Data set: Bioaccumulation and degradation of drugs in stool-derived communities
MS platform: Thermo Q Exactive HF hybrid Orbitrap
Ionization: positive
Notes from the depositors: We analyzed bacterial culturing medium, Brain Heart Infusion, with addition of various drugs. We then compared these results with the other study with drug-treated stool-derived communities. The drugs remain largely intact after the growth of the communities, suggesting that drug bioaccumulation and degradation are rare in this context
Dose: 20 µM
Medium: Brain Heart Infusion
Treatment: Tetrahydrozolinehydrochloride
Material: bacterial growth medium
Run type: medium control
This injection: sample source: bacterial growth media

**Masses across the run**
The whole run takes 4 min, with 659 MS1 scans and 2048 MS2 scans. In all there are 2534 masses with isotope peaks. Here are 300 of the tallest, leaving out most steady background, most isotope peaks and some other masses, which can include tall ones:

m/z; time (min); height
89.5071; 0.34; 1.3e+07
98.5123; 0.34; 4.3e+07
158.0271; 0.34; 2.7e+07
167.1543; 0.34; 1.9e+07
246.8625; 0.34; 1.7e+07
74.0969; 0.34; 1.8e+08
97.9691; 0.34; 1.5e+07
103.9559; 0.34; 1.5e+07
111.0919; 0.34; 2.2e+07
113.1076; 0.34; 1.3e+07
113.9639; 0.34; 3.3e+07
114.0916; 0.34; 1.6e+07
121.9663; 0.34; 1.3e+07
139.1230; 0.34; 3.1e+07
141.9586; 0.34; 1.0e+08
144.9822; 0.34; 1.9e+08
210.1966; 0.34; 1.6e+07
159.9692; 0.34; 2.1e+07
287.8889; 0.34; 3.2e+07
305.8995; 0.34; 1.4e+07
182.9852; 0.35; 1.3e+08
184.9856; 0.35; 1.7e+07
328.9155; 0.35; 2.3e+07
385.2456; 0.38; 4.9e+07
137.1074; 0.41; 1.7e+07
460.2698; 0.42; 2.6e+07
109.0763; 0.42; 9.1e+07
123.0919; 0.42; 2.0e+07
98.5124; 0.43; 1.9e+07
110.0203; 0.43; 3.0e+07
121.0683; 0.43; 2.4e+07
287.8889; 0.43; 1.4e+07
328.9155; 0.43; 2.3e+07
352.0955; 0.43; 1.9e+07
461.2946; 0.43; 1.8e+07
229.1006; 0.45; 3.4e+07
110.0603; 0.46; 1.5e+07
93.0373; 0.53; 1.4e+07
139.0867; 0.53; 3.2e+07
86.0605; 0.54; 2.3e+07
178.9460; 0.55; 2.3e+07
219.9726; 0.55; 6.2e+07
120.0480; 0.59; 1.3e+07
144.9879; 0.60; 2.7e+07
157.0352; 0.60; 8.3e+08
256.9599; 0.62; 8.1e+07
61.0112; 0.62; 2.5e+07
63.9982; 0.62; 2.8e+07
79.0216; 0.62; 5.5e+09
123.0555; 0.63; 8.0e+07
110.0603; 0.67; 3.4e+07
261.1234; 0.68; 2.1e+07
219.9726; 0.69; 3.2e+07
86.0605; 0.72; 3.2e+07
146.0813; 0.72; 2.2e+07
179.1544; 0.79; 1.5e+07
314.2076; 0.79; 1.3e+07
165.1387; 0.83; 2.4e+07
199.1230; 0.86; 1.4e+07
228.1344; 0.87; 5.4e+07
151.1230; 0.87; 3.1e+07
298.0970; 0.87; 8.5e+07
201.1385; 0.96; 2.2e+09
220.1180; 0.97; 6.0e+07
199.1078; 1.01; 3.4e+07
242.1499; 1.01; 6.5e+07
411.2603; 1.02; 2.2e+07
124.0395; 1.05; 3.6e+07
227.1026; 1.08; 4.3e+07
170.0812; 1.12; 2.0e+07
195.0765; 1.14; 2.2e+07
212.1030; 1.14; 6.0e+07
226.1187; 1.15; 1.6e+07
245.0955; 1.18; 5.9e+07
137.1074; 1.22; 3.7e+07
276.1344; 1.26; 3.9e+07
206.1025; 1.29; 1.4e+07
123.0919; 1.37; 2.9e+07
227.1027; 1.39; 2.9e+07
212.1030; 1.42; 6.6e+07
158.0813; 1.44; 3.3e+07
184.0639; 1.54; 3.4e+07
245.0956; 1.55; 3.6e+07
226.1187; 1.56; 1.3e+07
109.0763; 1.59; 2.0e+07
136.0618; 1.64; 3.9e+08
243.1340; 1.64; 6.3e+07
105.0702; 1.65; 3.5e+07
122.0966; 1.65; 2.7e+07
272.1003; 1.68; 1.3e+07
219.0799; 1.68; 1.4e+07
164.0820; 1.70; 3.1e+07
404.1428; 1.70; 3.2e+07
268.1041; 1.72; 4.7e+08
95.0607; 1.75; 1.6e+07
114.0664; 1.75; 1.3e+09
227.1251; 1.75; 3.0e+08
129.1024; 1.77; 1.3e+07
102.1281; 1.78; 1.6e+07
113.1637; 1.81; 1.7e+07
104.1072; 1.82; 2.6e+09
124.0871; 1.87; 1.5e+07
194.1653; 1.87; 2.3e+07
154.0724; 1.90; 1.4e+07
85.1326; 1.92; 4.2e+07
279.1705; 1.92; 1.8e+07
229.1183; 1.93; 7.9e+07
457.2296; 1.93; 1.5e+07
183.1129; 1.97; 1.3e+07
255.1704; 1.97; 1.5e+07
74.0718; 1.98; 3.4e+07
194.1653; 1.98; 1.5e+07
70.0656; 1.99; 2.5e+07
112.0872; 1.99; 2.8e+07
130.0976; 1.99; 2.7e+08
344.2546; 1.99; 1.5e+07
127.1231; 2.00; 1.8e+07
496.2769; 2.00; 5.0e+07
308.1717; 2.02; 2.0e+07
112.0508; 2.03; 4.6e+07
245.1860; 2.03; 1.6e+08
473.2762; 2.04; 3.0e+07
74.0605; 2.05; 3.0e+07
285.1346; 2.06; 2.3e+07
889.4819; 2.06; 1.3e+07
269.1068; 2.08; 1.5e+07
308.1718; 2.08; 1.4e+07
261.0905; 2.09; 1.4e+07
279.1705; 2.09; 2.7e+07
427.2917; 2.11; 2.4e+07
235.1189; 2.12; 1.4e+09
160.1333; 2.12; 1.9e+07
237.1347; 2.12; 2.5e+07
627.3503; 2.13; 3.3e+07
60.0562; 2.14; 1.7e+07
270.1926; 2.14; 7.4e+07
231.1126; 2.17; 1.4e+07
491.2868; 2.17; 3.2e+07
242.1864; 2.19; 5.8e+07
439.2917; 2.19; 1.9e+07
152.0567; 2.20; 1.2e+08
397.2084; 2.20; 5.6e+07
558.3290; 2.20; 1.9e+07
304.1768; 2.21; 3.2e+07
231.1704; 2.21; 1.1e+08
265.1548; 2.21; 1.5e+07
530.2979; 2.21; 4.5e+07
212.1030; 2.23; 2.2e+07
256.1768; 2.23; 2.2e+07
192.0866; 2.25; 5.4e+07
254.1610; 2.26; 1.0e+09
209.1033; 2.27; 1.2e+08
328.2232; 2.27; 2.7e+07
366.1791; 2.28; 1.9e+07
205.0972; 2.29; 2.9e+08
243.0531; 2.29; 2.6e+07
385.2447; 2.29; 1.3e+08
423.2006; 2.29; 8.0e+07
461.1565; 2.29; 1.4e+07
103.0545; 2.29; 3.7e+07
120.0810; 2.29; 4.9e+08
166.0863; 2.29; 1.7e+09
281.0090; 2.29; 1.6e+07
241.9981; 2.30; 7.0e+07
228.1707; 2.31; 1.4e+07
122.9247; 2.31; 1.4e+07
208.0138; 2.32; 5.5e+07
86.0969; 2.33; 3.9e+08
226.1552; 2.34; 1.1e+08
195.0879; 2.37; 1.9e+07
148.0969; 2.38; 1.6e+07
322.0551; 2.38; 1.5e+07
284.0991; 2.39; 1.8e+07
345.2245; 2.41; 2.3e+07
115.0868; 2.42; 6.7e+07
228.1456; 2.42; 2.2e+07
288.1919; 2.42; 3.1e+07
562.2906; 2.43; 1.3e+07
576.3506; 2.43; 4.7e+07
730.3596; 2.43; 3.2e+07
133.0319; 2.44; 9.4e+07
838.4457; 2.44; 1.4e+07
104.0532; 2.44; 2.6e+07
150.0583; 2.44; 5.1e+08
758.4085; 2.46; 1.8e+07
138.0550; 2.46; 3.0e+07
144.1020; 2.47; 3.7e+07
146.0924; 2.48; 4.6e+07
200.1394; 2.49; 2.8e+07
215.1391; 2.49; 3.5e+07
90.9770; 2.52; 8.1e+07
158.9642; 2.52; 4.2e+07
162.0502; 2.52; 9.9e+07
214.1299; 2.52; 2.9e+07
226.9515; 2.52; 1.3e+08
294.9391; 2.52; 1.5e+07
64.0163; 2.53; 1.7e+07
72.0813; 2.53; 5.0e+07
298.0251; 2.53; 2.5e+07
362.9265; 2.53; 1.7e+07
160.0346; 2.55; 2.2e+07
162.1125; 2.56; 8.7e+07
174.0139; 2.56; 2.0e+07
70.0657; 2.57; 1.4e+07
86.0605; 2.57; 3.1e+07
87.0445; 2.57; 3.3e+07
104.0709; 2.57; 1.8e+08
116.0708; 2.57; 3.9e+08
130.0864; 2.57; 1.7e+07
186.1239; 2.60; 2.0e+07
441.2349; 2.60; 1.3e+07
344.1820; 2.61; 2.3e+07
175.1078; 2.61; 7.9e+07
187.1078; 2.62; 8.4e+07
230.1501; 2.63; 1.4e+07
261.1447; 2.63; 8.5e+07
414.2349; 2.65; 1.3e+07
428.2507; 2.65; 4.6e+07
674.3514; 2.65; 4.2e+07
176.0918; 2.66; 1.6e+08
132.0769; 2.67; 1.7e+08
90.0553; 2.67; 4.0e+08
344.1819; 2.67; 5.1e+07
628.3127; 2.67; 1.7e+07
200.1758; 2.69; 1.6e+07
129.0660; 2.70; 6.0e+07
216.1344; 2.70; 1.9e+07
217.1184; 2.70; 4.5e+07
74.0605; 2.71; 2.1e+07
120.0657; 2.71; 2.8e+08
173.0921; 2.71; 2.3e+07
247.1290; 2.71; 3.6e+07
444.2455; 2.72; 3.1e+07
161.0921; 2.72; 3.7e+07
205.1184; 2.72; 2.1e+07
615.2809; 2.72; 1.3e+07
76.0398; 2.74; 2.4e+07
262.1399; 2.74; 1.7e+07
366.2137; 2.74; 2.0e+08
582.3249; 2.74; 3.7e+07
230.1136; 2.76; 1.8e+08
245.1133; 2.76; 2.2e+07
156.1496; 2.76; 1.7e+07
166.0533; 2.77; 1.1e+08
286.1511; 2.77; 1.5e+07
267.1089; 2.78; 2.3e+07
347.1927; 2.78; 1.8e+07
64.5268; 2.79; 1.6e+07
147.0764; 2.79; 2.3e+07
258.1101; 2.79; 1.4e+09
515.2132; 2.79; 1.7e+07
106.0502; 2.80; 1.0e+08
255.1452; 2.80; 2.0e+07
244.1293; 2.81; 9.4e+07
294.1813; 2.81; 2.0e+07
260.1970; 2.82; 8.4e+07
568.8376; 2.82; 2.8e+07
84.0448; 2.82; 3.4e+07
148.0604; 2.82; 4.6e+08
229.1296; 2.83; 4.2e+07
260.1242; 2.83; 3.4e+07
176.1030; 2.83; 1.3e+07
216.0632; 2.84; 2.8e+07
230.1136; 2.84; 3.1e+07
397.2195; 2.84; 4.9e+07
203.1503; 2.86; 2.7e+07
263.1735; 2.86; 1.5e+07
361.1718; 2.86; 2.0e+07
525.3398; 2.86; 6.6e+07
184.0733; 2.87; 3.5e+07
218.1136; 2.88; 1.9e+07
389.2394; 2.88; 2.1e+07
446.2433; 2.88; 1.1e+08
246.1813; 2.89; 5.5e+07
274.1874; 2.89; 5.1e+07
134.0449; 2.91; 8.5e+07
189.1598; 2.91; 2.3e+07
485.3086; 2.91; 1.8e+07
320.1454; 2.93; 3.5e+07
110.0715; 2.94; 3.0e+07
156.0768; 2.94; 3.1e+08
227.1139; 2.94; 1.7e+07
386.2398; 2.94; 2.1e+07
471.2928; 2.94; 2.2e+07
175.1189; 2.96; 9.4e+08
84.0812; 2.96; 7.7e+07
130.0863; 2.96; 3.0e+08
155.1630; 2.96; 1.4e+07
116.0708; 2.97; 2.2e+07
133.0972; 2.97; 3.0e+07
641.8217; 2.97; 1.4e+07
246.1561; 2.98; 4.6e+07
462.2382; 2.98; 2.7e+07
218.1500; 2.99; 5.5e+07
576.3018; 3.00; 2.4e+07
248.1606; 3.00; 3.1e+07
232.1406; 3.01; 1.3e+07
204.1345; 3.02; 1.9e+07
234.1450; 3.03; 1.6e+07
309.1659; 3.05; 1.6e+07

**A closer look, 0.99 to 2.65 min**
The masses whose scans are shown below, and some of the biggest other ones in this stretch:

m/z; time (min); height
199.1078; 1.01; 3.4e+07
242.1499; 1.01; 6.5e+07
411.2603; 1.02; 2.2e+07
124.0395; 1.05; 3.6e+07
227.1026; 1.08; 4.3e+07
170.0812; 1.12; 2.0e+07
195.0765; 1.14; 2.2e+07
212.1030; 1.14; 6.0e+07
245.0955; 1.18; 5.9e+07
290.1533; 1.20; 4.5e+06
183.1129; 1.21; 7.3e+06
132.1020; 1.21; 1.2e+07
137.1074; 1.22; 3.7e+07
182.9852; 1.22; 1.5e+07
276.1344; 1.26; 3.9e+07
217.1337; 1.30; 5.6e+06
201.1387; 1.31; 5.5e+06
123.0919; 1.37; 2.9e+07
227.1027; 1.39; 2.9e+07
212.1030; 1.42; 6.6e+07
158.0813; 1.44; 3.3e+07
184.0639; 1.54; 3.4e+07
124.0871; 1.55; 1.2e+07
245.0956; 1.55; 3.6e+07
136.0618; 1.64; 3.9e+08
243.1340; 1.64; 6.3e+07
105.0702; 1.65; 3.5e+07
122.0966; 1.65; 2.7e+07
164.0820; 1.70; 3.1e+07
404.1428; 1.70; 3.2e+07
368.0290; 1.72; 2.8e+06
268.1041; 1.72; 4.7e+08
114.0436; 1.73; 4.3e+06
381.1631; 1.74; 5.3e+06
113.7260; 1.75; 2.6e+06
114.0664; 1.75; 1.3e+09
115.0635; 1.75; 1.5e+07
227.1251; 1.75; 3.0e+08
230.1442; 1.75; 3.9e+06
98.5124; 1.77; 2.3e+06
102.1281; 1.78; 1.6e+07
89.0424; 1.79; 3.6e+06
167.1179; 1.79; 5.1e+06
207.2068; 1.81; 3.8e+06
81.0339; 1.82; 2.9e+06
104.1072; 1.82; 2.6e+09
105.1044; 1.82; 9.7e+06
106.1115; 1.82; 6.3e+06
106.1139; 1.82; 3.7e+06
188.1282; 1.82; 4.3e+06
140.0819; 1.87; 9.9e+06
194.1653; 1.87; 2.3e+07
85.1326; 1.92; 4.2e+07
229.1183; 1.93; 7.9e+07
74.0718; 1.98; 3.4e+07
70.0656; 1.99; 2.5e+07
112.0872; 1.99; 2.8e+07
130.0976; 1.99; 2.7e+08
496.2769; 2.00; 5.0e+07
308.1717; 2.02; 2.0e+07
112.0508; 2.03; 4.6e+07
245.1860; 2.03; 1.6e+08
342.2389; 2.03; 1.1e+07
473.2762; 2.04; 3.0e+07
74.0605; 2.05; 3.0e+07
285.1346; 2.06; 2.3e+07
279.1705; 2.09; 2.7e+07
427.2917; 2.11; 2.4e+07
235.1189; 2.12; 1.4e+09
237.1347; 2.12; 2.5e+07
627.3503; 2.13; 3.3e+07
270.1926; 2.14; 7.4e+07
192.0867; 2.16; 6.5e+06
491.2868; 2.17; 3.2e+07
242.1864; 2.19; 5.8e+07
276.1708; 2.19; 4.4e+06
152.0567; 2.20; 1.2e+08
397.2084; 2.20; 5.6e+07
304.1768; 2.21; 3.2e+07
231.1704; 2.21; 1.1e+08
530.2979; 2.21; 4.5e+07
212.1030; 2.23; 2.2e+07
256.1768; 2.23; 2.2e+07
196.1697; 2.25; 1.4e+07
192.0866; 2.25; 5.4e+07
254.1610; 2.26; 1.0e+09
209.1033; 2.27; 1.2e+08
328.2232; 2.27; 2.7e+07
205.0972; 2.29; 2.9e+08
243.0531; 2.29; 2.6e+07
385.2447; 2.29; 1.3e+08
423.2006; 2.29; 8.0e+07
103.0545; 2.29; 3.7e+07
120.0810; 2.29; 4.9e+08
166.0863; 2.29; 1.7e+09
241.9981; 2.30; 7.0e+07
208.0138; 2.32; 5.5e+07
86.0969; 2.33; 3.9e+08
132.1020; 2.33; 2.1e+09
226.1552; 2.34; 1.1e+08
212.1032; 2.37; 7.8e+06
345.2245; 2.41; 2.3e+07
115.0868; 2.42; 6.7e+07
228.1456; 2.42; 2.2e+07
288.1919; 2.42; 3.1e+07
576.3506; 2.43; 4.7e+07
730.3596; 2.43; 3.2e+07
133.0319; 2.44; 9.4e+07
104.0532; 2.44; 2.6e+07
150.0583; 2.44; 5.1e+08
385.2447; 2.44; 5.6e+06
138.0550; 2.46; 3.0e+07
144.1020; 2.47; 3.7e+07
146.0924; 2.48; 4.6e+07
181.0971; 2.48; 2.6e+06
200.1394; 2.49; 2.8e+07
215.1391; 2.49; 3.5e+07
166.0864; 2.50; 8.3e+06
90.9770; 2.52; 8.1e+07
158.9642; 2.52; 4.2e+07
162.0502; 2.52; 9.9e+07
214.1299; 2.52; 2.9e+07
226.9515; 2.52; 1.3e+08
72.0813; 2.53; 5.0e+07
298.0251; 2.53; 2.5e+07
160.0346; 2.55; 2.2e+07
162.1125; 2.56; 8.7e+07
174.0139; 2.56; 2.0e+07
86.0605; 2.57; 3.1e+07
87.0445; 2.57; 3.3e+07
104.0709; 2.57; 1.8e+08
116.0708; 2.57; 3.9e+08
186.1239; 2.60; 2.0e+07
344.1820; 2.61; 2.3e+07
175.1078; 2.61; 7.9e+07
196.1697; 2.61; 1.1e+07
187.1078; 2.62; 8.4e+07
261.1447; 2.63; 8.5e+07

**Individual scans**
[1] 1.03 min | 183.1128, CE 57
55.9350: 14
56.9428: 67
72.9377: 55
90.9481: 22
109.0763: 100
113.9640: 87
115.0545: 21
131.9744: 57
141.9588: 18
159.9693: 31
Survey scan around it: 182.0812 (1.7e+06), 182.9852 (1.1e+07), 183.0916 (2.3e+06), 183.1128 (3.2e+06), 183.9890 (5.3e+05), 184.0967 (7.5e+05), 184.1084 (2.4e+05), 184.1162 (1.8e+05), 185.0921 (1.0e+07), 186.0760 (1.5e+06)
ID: Likely inorganic or metal-containing ion. The spectrum may be mixed.

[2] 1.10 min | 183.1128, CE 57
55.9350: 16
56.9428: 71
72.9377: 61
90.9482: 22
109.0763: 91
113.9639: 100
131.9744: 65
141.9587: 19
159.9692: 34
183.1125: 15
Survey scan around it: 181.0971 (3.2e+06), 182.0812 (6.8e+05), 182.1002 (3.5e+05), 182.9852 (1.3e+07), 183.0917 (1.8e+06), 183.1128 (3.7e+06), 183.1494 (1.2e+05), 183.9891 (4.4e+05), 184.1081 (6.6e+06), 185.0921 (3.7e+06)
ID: Ion formula C9H15N2O2+; adduct and structure open. May be an in-source fragment. Much of the strong signal is not assigned to this ion. The spectrum may be mixed.

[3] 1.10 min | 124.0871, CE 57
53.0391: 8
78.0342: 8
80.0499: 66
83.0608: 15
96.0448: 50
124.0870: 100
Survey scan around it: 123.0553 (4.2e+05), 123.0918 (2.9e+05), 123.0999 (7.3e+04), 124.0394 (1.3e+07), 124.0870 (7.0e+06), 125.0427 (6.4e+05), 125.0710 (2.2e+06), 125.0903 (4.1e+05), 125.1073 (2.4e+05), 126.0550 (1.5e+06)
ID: Likely formula C6H9N3 ([M+H]+, ion C6H10N3+). This scan alone may not settle the call. The spectrum may be mixed.
Ranked candidates for C6H9N3 [M+H]+: benzene-1,3,5-triamine, Nc1cc(N)cc(N)c1: 0.11; 2,5-dimethylpyrimidin-4-amine, Cc1ncc(C)c(N)n1: 0.04; 2-amino-4,6-dimethylpyrimidine, Cc1cc(C)nc(N)n1: 0.04; none of these: 0.81

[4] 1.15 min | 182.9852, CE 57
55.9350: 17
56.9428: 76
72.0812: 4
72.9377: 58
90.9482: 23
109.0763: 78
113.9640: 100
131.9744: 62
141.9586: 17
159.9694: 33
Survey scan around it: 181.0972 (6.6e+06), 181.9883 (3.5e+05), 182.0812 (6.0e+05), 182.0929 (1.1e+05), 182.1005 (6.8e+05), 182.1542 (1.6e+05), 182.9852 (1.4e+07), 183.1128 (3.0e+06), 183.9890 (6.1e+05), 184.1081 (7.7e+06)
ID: Likely inorganic or metal-containing ion.

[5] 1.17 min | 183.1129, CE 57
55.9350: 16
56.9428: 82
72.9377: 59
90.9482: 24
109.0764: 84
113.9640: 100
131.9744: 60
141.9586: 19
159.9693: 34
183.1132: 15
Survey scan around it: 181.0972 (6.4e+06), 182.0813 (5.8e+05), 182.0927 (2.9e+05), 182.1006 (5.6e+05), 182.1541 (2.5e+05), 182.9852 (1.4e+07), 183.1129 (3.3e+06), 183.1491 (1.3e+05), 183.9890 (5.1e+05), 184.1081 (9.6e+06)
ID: Ion formula C9H15N2O2+; adduct and structure open. May be an in-source fragment. Much of the strong signal is not assigned to this ion. The spectrum may be mixed.

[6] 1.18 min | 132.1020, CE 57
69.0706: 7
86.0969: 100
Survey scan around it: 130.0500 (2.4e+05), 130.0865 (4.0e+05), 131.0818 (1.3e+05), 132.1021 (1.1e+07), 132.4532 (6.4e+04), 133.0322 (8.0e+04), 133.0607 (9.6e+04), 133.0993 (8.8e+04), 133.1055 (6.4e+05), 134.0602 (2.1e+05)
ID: Mass differences fit CH2O2 to 86.0969. Tentatively Leucine, CC(C)CC(N)C(=O)O or a related isomer (C6H13NO2, [M+H]+).
Ranked candidates for C6H13NO2 [M+H]+: Leucine, CC(C)CC(N)C(=O)O: 0.27; Isoleucine, CCC(C)C(N)C(=O)O: 0.09; none of these: 0.64

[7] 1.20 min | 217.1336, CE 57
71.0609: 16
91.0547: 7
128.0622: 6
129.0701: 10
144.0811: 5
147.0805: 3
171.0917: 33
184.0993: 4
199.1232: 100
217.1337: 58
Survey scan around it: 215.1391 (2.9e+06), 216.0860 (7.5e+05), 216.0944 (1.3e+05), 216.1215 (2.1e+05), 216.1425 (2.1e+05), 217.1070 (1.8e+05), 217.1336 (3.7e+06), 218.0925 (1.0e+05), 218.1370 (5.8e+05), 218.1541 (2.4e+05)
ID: Likely formula C13H16N2O ([M+H]+, ion C13H17N2O+).
Ranked candidates for C13H16N2O [M+H]+: OC1(C2=NCCN2)CCCc2ccccc21 (in silico): 0.15; none of these: 0.85

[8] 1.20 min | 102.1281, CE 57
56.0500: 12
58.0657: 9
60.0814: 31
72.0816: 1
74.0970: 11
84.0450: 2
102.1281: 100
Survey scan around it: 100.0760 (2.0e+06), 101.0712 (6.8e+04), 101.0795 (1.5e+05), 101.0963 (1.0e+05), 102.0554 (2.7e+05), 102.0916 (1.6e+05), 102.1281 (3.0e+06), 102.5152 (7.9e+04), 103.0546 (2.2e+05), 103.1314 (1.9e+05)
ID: Mass differences fit C2H4 to 74.0970, C3H6 to 60.0814. Ion formula C6H16N+; adduct and structure open. This scan alone may not settle the call.

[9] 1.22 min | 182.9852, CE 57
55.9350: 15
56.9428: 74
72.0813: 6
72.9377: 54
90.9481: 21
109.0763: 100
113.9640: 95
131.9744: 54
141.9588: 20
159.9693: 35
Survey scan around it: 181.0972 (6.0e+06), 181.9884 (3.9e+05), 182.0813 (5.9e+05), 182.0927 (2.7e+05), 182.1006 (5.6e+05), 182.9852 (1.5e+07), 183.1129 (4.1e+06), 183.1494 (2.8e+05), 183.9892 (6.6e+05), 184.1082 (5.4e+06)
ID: Likely inorganic or metal-containing ion.

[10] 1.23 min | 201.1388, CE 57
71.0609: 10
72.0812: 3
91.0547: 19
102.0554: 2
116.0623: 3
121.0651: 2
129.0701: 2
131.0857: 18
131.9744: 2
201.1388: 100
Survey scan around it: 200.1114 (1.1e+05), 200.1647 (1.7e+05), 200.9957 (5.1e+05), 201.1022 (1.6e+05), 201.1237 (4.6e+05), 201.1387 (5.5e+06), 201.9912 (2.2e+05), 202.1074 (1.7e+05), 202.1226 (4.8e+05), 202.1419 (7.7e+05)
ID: Likely tetrahydrozoline, c1ccc2c(c1)CCCC2C1=NCCN1 (C13H16N2, [M+H]+).
Ranked candidates for C13H16N2 [M+H]+: tetrahydrozoline, c1ccc2c(c1)CCCC2C1=NCCN1: 0.79; c1ccc2c(c1)CCC(C1=NCCN1)C2: 0.14; none of these: 0.07

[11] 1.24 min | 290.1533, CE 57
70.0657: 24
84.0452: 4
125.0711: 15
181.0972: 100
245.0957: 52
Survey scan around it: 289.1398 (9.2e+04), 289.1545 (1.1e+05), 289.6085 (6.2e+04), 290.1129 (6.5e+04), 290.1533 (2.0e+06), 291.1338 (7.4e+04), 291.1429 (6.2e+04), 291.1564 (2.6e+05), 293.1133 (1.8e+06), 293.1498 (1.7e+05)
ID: Mass differences fit C2H7N to 245.0957. Best ion formula, uncertain: C12H24N3O3S+.

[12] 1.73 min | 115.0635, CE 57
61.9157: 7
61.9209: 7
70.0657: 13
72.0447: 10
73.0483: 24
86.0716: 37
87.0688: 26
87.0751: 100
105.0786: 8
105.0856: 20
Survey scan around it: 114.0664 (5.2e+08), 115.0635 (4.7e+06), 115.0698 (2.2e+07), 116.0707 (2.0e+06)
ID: Fragments with one fitting formula: 72.0447 C3H6NO+, 70.0657 C4H8N+. The spectrum may be mixed.

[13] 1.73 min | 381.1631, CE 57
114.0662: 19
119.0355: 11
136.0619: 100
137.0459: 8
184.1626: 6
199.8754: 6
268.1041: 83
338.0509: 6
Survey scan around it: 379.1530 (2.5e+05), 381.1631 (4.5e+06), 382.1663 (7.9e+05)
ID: Fragments with one fitting formula: 137.0459 C5H5N4O+, 136.0619 C5H6N5+, 119.0355 C5H3N4+, 114.0662 C4H8N3O+. Commonly read as 136.0619 (protonated adenine), though other structures fit.

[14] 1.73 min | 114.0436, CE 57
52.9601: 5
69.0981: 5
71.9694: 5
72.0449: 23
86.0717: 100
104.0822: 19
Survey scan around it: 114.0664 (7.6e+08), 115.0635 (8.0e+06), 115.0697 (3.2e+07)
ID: Fragments with one fitting formula: 72.0449 C3H6NO+. The spectrum may be mixed.

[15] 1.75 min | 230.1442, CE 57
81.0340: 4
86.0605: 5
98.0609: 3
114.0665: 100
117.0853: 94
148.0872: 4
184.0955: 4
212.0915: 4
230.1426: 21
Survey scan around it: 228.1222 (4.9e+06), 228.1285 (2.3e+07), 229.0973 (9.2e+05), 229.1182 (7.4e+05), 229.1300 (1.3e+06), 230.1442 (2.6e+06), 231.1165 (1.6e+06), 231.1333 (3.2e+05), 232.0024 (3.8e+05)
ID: No annotation.

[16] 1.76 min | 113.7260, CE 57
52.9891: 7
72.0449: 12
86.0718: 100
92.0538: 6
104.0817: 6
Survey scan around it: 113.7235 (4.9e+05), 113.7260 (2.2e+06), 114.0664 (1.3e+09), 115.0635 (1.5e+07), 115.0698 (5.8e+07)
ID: Unknown. The spectrum may be mixed.

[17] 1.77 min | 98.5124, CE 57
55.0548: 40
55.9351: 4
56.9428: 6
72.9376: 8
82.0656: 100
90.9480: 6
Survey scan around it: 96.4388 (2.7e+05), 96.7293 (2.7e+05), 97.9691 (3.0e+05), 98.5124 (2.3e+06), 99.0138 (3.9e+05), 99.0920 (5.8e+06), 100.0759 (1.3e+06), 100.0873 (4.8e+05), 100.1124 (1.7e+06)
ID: No annotation.

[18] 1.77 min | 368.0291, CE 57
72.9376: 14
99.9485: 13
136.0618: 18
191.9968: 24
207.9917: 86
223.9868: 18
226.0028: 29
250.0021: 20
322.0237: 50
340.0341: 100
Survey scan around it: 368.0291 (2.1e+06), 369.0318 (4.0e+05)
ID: Mass differences fit CO to 340.0341, CH2O2 to 322.0237, C6H8O6 to 191.9968. Fragments with one fitting formula: 136.0618 C5H6N5+. Commonly read as 136.0618 (protonated adenine), though other structures fit.

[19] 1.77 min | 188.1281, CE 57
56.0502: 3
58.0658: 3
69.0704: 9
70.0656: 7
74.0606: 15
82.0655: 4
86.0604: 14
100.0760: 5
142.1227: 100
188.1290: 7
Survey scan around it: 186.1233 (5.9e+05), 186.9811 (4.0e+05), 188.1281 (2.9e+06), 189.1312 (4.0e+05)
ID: Mass differences fit CH2O2 to 142.1227. Likely 4-methyl-2-(2-oxopropylamino)pentanoic acid, CC(=O)CNC(CC(C)C)C(=O)O or a close isomer (C9H17NO3, [M+H]+).

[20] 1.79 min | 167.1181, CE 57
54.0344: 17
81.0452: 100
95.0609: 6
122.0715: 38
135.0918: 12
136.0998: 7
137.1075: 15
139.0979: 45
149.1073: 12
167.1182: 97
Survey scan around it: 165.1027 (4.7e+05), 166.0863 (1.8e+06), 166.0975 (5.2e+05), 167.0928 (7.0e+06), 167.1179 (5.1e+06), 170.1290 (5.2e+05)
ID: Likely formula C9H14N2O ([M+H]+, ion C9H15N2O+). The spectrum may be mixed.

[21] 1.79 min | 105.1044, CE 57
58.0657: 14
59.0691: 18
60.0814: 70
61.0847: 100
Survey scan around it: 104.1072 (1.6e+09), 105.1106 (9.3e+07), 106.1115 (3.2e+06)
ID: Fragments with one fitting formula: 60.0814 C3H10N+, 58.0657 C3H8N+. The spectrum may be mixed.

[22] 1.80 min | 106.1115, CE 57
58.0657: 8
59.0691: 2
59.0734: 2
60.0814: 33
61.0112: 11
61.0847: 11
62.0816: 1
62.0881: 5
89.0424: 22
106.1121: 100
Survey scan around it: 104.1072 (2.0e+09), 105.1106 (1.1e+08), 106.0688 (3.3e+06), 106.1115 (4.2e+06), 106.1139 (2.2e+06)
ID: Fragments with one fitting formula: 60.0814 C3H10N+. The spectrum may be mixed.

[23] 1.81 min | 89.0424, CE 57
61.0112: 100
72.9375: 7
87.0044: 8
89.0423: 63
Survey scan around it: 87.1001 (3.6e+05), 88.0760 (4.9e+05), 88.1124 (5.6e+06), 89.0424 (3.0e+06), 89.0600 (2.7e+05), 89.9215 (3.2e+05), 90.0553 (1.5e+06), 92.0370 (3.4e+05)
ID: Mass differences fit C2H4 to 61.0112. Likely formula C4H8S ([M+H]+, ion C4H9S+).
Ranked candidates for C4H8S [M+H]+: Tetrahydrothiophene, C1CCSC1: 0.40; CS12CC1C2: 0.04; but-2-ene-2-thiol, CC=C(C)S: 0.03; 1-(methylthio)prop-1-ene, CC=CSC: 0.03; none of these: 0.50

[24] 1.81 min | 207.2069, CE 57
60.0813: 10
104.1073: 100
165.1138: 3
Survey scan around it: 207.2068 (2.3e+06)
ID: Best ion formula, uncertain: C10H27N2O2+.

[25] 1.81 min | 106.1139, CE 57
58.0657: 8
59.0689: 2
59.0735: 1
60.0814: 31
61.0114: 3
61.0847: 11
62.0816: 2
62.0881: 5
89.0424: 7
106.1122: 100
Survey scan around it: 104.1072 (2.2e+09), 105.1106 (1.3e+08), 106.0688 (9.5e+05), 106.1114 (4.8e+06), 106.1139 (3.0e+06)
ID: Likely Choline, C[N+](C)(C)CCO (C5H14NO, [M]+). The selected precursor is its M+2 isotope peak.

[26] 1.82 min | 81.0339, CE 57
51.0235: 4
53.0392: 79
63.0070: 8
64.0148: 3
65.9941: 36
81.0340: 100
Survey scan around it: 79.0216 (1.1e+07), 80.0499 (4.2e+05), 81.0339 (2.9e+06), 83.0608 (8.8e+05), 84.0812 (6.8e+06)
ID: Mass differences fit CO to 53.0392. Fragments with one fitting formula: 53.0392 C4H5+, 51.0235 C4H3+.

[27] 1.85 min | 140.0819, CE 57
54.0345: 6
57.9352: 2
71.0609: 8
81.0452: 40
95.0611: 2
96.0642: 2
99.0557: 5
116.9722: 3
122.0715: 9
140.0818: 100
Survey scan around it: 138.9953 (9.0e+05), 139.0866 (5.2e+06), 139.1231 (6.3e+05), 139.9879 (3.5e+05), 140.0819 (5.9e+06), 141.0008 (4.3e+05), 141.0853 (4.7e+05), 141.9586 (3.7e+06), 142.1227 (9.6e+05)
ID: Mass differences fit H2O to 122.0715. Likely 4-Amino-5-hydroxymethyl-2-methylpyrimidine, Cc1ncc(CO)c(=N)[nH]1 (C6H9N3O, [M+H]+). Class: Diazines.
Ranked candidates for C6H9N3O [M+H]+: 4-Amino-5-hydroxymethyl-2-methylpyrimidine, Cc1ncc(CO)c(=N)[nH]1: 0.72; none of these: 0.28

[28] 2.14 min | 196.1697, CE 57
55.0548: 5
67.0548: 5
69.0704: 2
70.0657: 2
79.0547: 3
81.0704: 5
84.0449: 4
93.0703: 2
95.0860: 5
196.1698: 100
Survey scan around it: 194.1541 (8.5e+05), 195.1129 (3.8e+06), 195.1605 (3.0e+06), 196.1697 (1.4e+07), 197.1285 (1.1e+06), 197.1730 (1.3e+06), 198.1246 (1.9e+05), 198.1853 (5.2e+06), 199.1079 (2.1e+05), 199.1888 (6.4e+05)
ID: Likely formula C12H21NO ([M+H]+, ion C12H22NO+).
Ranked candidates for C12H21NO [M+H]+: 5-[(E)-oct-1-enyl]pyrrolidin-2-one, CCCCCCC=CC1CCC(=O)N1: 0.16; none of these: 0.84

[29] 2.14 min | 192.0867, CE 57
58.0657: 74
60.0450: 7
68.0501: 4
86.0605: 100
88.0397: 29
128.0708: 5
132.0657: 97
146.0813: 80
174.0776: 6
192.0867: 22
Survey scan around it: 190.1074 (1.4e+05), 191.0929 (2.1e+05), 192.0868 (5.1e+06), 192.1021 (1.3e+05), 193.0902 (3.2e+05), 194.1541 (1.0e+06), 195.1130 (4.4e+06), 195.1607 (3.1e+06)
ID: Likely formula C7H13NO5 ([M+H]+, ion C7H14NO5+). Class: Carboxylic acids and derivatives.
Ranked candidates for C7H13NO5 [M+H]+: CC(CC(=O)O)NC(CO)C(=O)O: 0.21; COC(=O)C(C)NC(CO)C(=O)O (in silico): 0.06; none of these: 0.73

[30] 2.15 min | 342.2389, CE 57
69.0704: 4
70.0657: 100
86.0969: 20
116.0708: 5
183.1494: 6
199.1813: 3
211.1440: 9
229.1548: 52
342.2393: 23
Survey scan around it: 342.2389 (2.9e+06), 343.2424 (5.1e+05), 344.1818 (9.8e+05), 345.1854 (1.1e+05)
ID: Neutral formula C17H31N3O4 ([M+H]+); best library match diprotin A, SMILES CCC(C)C(N)C(=O)N1CCCC1C(=O)NC(C(=O)O)C(C)CC. Isomers are not excluded.

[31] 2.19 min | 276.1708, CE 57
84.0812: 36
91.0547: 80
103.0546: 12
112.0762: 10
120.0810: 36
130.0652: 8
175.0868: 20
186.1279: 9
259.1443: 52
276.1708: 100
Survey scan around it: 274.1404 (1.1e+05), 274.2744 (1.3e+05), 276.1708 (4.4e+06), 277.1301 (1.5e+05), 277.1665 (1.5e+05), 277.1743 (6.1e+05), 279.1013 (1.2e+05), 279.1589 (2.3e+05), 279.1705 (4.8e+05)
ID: Likely formula C15H21N3O2 ([M+H]+, ion C15H22N3O2+).
Ranked candidates for C15H21N3O2 [M+H]+: 3-(4-aminobutyl)-6-benzylpiperazine-2,5-dione, NCCCCC1NC(=O)C(Cc2ccccc2)NC1=O: 0.17; CC(C)(N)CC1NC(=O)C(Cc2ccccc2)NC1=O (in silico): 0.05; none of these: 0.78

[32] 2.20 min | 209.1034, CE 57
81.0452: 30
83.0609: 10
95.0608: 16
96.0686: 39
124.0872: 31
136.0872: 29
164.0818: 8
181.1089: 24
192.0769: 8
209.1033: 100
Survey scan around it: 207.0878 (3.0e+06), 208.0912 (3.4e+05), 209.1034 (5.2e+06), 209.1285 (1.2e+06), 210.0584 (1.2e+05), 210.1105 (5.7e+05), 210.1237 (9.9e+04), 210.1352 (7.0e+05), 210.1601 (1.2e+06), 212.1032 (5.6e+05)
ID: Ion formula C9H13N4O2+; adduct and structure open. May be an in-source fragment.

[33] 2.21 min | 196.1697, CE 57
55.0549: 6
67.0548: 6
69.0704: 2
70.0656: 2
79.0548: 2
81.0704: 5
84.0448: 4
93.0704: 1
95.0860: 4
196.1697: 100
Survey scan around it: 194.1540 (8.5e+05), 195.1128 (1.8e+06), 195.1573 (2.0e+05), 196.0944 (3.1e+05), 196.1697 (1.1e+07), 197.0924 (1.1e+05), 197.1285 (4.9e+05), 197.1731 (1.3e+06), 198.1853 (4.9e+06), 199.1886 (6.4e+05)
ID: Likely formula C12H21NO ([M+H]+, ion C12H22NO+).
Ranked candidates for C12H21NO [M+H]+: 5-[(E)-oct-1-enyl]pyrrolidin-2-one, CCCCCCC=CC1CCC(=O)N1: 0.16; none of these: 0.84

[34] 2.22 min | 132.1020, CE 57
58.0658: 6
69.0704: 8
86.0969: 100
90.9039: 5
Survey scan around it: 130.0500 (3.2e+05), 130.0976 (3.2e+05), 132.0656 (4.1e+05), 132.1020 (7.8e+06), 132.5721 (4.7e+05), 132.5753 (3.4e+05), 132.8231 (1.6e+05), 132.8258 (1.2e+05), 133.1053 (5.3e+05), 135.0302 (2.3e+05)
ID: Ion formula C6H14NO2+; adduct and structure open.

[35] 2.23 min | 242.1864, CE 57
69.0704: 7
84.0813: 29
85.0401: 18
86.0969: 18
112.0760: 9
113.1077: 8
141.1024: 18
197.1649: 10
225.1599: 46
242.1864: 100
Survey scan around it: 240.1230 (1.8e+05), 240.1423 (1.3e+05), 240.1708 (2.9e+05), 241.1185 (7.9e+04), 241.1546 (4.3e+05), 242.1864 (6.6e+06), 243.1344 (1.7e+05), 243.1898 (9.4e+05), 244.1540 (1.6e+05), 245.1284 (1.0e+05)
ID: Ion formula C12H24N3O2+; adduct and structure open.

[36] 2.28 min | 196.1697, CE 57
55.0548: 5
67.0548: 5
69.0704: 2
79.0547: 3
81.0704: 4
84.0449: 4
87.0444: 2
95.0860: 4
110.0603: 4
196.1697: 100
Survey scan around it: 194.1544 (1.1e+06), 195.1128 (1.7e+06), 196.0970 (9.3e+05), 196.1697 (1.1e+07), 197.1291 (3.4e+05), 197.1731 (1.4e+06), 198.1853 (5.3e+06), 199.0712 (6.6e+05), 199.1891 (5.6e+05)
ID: Ion formula C12H22NO+; adduct and structure open.

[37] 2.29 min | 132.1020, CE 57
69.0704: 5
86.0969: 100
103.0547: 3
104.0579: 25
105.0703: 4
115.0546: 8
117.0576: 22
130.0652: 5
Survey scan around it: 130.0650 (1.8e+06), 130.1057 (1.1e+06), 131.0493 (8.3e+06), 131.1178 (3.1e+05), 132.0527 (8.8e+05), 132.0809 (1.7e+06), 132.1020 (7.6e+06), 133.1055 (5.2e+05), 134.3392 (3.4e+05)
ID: Likely formula C6H13NO2 ([M+H]+, ion C6H14NO2+).
Ranked candidates for C6H13NO2 [M+H]+: Isoleucine, CCC(C)C(N)C(=O)O: 0.31; Leucine, CC(C)CC(N)C(=O)O: 0.05; none of these: 0.64

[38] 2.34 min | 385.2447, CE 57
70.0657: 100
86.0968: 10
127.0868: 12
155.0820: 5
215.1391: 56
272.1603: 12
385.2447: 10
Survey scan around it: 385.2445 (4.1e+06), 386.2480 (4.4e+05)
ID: Likely formula C18H32N4O5 ([M+H]+, ion C18H33N4O5+).
Ranked candidates for C18H32N4O5 [M+H]+: CC(C)CC(N)C(=O)NCC(=O)N1CCCC1C(=O)NC(C(=O)O)C(C)C (in silico): 0.11; CCC(C)C(N)C(=O)NCC(=O)N1CCCC1C(=O)NC(C(=O)O)C(C)C (in silico): 0.09; none of these: 0.80

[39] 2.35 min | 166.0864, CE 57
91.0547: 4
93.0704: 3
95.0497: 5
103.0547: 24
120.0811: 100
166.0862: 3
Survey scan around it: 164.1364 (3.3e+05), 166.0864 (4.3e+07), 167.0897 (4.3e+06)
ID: [M+H]+ of Phenylalanine (C9H11NO2); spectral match. NC(Cc1ccccc1)C(=O)O Stereochemistry is not determined.

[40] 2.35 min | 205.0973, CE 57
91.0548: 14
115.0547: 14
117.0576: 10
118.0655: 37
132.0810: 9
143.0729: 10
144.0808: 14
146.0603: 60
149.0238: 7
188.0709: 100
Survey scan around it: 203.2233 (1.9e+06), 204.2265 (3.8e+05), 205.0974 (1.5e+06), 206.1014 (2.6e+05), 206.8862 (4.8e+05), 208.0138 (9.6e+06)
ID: Level 2: Tryptophan | C11H12N2O2 | [M+H]+ | NC(Cc1c[nH]c2ccccc12)C(=O)O

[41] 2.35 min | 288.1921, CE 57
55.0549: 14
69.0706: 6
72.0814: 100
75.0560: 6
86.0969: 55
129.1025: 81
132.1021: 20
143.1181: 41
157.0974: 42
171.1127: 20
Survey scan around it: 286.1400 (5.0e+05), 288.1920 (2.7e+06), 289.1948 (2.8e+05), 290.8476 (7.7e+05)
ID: Likely formula C13H25N3O4 ([M+H]+, ion C13H26N3O4+).
Ranked candidates for C13H25N3O4 [M+H]+: Gly-Val-Leu, CC(C)CC(NC(=O)C(NC(=O)CN)C(C)C)C(=O)O: 0.32; Gly-Val-Ile, CCC(C)C(NC(=O)C(NC(=O)CN)C(C)C)C(=O)O: 0.07; none of these: 0.61

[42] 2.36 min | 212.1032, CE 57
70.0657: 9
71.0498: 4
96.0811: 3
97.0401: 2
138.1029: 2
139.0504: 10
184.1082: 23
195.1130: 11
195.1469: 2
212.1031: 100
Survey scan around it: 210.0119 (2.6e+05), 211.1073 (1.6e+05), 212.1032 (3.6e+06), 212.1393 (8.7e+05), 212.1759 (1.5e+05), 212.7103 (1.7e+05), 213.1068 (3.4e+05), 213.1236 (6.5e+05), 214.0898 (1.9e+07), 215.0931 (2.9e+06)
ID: Ion formula C9H14N3O3+; adduct and structure open.

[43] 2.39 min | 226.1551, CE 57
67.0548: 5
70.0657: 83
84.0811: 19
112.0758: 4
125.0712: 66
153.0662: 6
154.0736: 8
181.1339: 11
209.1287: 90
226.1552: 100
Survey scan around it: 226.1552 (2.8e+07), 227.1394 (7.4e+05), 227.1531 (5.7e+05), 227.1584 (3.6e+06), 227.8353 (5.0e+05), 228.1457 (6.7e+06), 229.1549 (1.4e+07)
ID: Likely formula C11H19N3O2 ([M+H]+, ion C11H20N3O2+).

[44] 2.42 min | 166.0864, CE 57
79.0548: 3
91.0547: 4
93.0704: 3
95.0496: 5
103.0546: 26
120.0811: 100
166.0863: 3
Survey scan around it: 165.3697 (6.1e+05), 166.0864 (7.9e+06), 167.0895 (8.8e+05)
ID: Level 2: Phenylalanine | C9H11NO2 | [M+H]+ | NC(Cc1ccccc1)C(=O)O

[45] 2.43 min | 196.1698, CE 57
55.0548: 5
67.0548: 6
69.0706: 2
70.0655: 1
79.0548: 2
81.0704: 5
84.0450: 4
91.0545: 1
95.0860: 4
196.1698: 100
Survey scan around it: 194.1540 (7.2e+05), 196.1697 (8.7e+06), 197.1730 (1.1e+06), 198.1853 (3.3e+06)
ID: Likely formula C12H21NO ([M+H]+, ion C12H22NO+).
Ranked candidates for C12H21NO [M+H]+: 5-[(E)-oct-1-enyl]pyrrolidin-2-one, CCCCCCC=CC1CCC(=O)N1: 0.16; none of these: 0.84

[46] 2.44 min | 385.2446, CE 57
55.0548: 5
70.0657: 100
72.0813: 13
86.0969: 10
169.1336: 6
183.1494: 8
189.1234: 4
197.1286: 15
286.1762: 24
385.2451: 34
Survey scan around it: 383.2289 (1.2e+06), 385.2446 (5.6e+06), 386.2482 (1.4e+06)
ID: Likely formula C18H32N4O5 ([M+H]+, ion C18H33N4O5+).
Ranked candidates for C18H32N4O5 [M+H]+: CC(C)CC(NC(=O)C1CCCN1C(=O)C(N)C(C)C)C(=O)NCC(=O)O (in silico): 0.14; CCC(C)C(NC(=O)C1CCCN1C(=O)C(N)C(C)C)C(=O)NCC(=O)O (in silico): 0.05; none of these: 0.81

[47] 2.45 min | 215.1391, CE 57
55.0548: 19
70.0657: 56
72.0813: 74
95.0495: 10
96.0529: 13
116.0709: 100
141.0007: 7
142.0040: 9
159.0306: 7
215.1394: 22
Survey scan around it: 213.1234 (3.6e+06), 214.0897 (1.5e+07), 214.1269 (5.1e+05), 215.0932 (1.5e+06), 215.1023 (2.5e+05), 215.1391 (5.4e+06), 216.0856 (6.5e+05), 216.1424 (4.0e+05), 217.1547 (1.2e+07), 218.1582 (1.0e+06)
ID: Level 3: C10H18N2O3 | [M+H]+ | Valylproline or isomer | CC(C)C(N)C(=O)N1CCCC1C(=O)O

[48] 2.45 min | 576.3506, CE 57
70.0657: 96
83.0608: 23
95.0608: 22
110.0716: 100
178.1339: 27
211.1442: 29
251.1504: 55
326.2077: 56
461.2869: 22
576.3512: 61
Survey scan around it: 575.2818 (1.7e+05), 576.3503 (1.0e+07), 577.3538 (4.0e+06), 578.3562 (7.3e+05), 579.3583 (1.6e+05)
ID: Likely formula C28H45N7O6 ([M+H]+, ion C28H46N7O6+). Class: Polypeptides.

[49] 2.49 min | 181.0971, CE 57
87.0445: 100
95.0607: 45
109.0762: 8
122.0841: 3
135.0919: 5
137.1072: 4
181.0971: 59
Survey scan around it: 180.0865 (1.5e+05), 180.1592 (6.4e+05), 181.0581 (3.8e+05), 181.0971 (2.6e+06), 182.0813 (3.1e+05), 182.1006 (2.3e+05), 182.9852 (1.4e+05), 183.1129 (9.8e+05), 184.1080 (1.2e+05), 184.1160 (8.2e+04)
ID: Ion formula C9H13N2O2+; adduct and structure open.

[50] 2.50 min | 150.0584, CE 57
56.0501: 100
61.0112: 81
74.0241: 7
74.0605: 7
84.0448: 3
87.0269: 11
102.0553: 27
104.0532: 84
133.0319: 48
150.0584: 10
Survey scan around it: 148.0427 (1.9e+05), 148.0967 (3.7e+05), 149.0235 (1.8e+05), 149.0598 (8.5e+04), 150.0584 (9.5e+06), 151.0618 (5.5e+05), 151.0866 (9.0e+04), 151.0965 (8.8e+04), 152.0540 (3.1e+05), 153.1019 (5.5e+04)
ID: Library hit: Methionine; C5H11NO2S; [M+H]+; CSCCC(N)C(=O)O.

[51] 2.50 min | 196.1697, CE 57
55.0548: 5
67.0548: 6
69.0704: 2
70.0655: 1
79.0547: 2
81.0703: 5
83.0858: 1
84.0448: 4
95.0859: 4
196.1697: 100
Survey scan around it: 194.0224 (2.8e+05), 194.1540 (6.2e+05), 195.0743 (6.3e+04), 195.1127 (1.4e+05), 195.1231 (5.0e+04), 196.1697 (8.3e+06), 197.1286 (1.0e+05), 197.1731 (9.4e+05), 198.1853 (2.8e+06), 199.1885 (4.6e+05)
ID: Likely formula C12H21NO ([M+H]+, ion C12H22NO+).
Ranked candidates for C12H21NO [M+H]+: 5-[(E)-oct-1-enyl]pyrrolidin-2-one, CCCCCCC=CC1CCC(=O)N1: 0.16; none of these: 0.84

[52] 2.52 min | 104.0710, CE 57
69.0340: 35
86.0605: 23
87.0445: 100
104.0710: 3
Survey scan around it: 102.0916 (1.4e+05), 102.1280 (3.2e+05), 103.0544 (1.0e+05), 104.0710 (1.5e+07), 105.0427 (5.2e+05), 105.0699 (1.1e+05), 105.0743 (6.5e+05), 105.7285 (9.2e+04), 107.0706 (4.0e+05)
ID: Likely formula C4H9NO2 ([M+H]+, ion C4H10NO2+).
Ranked candidates for C4H9NO2 [M+H]+: gamma-Aminobutyric acid, NCCCC(=O)O: 0.37; none of these: 0.63

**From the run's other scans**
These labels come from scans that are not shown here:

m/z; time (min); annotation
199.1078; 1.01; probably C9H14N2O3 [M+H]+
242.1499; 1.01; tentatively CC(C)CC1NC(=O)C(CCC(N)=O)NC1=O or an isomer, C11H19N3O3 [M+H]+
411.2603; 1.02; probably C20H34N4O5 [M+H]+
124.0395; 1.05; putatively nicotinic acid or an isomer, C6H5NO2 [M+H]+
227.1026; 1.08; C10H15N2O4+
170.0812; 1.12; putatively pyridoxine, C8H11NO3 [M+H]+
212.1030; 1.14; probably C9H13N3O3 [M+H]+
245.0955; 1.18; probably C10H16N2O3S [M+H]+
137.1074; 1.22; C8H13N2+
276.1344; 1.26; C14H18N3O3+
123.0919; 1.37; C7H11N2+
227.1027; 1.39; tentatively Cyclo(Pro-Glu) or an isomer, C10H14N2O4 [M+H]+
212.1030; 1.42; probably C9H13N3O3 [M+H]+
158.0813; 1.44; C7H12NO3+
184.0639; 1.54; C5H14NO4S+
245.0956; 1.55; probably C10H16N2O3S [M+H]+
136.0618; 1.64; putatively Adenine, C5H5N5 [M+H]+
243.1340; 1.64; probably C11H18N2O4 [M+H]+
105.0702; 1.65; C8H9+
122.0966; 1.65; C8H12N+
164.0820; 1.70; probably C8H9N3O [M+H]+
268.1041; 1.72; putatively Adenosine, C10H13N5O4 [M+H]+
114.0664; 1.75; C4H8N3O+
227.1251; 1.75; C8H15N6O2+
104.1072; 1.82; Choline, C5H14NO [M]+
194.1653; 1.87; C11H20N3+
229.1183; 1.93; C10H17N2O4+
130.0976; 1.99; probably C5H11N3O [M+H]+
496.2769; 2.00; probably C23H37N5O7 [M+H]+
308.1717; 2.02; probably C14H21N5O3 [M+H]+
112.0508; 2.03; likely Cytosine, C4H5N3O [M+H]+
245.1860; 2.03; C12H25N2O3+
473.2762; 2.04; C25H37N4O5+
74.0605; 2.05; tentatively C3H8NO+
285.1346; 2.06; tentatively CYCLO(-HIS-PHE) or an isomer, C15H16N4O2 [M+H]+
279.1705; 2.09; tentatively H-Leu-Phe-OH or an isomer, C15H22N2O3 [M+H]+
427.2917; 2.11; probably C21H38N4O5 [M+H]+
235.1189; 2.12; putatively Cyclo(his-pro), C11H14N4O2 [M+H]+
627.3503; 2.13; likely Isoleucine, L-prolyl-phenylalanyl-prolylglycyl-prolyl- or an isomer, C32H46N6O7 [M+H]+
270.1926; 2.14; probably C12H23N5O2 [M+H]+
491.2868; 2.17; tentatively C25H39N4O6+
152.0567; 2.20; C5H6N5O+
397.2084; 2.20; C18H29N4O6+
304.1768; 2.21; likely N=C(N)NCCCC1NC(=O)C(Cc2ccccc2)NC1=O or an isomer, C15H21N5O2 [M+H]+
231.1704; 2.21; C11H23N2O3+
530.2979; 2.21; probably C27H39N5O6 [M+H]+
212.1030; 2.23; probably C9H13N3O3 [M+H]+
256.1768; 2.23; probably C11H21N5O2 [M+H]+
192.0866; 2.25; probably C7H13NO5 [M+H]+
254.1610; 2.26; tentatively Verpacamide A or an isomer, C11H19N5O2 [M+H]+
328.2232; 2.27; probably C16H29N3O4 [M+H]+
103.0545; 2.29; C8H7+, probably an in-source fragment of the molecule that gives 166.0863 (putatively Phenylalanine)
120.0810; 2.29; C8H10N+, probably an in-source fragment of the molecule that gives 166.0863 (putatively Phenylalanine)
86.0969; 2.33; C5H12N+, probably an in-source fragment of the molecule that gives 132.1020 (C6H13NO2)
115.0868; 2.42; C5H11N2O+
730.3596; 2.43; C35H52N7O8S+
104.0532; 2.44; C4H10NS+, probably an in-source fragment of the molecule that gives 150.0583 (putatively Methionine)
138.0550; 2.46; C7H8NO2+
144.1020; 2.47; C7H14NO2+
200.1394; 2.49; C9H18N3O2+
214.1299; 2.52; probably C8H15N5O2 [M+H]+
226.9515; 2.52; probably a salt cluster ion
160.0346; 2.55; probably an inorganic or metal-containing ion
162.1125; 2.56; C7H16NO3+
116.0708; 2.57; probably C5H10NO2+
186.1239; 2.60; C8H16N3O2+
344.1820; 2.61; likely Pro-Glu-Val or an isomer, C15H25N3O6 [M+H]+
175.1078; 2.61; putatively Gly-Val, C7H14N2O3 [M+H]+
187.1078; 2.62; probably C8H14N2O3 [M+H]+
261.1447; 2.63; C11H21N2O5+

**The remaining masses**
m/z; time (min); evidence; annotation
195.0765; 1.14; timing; probably [M+H-NH3]+ of the molecule that gives 212.1030 (C9H13N3O3)
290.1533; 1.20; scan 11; tentatively C12H24N3O3S+
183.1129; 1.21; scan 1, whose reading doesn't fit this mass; unassigned
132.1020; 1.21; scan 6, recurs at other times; tentatively Leucine or an isomer, C6H13NO2 [M+H]+ (perhaps background, or a peak's tail)
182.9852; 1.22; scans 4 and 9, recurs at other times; probably an inorganic or metal-containing ion (perhaps background, or a peak's tail)
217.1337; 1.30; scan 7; probably C13H16N2O [M+H]+
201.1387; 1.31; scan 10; likely tetrahydrozoline, C13H16N2 [M+H]+
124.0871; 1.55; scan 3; probably C6H9N3 [M+H]+ (the spectrum may be mixed)
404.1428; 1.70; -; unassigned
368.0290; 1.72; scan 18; unassigned
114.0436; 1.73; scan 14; unassigned
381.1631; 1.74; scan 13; unassigned
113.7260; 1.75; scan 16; unassigned
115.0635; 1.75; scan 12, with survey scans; probably an isotope peak of 114.0664
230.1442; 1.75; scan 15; unassigned
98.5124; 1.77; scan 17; unassigned
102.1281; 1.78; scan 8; probably C6H16N+
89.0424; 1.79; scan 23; probably C4H8S [M+H]+
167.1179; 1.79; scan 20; probably C9H14N2O [M+H]+ (the spectrum may be mixed)
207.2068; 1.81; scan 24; tentatively C10H27N2O2+
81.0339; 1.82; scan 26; unassigned
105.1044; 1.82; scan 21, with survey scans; probably an isotope peak of 104.1072
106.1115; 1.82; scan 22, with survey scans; probably an isotope peak of 104.1072
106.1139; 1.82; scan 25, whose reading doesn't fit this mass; unassigned
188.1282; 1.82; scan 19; likely 4-methyl-2-(2-oxopropylamino)pentanoic acid or an isomer, C9H17NO3 [M+H]+
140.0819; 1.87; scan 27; likely 4-Amino-5-hydroxymethyl-2-methylpyrimidine, C6H9N3O [M+H]+
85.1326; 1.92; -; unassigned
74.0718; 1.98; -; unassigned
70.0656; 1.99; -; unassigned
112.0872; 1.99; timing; probably [M+H-H2O]+ of the molecule that gives 130.0976 (C5H11N3O)
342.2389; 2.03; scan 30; putatively diprotin A or an isomer, C17H31N3O4 [M+H]+
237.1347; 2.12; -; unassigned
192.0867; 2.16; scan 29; probably C7H13NO5 [M+H]+
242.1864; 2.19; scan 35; C12H24N3O2+
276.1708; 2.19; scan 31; probably C15H21N3O2 [M+H]+
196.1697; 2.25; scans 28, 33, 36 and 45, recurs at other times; probably C12H21NO [M+H]+ (perhaps background, or a peak's tail)
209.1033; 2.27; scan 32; C9H13N4O2+
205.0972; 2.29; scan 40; putatively Tryptophan, C11H12N2O2 [M+H]+
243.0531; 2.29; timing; probably [M+K]+ of the molecule that gives 205.0972 (putatively Tryptophan)
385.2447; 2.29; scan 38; probably C18H32N4O5 [M+H]+
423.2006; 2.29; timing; probably [M+K]+ of the molecule that gives 385.2447 (C18H32N4O5)
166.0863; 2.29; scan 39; putatively Phenylalanine, C9H11NO2 [M+H]+
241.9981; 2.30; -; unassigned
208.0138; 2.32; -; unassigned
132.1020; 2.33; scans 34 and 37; probably C6H13NO2 [M+H]+
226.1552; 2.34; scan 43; probably C11H19N3O2 [M+H]+
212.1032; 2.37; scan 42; C9H14N3O3+
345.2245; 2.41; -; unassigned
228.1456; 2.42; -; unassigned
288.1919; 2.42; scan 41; probably C13H25N3O4 [M+H]+
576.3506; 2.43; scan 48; probably C28H45N7O6 [M+H]+
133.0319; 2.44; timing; probably [M+H-NH3]+ of the molecule that gives 150.0583 (putatively Methionine)
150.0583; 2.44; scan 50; putatively Methionine, C5H11NO2S [M+H]+
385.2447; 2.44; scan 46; probably C18H32N4O5 [M+H]+
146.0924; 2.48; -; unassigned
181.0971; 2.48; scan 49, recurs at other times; C9H13N2O2+ (perhaps background, or a peak's tail)
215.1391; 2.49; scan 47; tentatively Valylproline or an isomer, C10H18N2O3 [M+H]+
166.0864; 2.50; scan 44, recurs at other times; putatively Phenylalanine, C9H11NO2 [M+H]+ (perhaps background, or a peak's tail)
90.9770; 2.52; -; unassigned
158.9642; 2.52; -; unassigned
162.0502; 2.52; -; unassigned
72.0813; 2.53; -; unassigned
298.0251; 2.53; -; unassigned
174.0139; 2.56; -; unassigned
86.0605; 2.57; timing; probably [M+H-H2O]+ of the molecule that gives 104.0709 (C4H9NO2)
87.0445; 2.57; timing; probably [M+H-NH3]+ of the molecule that gives 104.0709 (C4H9NO2)
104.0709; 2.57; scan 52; probably C4H9NO2 [M+H]+
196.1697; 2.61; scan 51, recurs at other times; probably C12H21NO [M+H]+ (perhaps background, or a peak's tail)

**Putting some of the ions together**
- At 1.14 min, 2 masses probably come from one molecule, C9H13N3O3: 212.1030 [M+H]+ and 195.0765 [M+H-NH3]+.
- At 1.99 min, 2 masses probably come from one molecule, C5H11N3O: 130.0976 [M+H]+ and 112.0872 [M+H-H2O]+.
- At 2.29 min, 2 masses probably come from one molecule, putatively Tryptophan (C11H12N2O2): 205.0972 [M+H]+ and 243.0531 [M+K]+.
- At 2.29 min, 2 masses probably come from one molecule, C18H32N4O5: 385.2447 [M+H]+ and 423.2006 [M+K]+.
- At 2.29 min, 3 masses probably come from one molecule, putatively Phenylalanine (C9H11NO2): 166.0863 [M+H]+, 103.0545 fragment and 120.0810 fragment.
- At 2.33 min, 2 masses probably come from one molecule, C6H13NO2: 132.1020 [M+H]+ and 86.0969 fragment.
- At 2.44 min, 3 masses probably come from one molecule, putatively Methionine (C5H11NO2S): 150.0583 [M+H]+, 133.0319 [M+H-NH3]+ and 104.0532 fragment.
- At 2.57 min, 3 masses probably come from one molecule, C4H9NO2: 104.0709 [M+H]+, 86.0605 [M+H-H2O]+ and 87.0445 [M+H-NH3]+.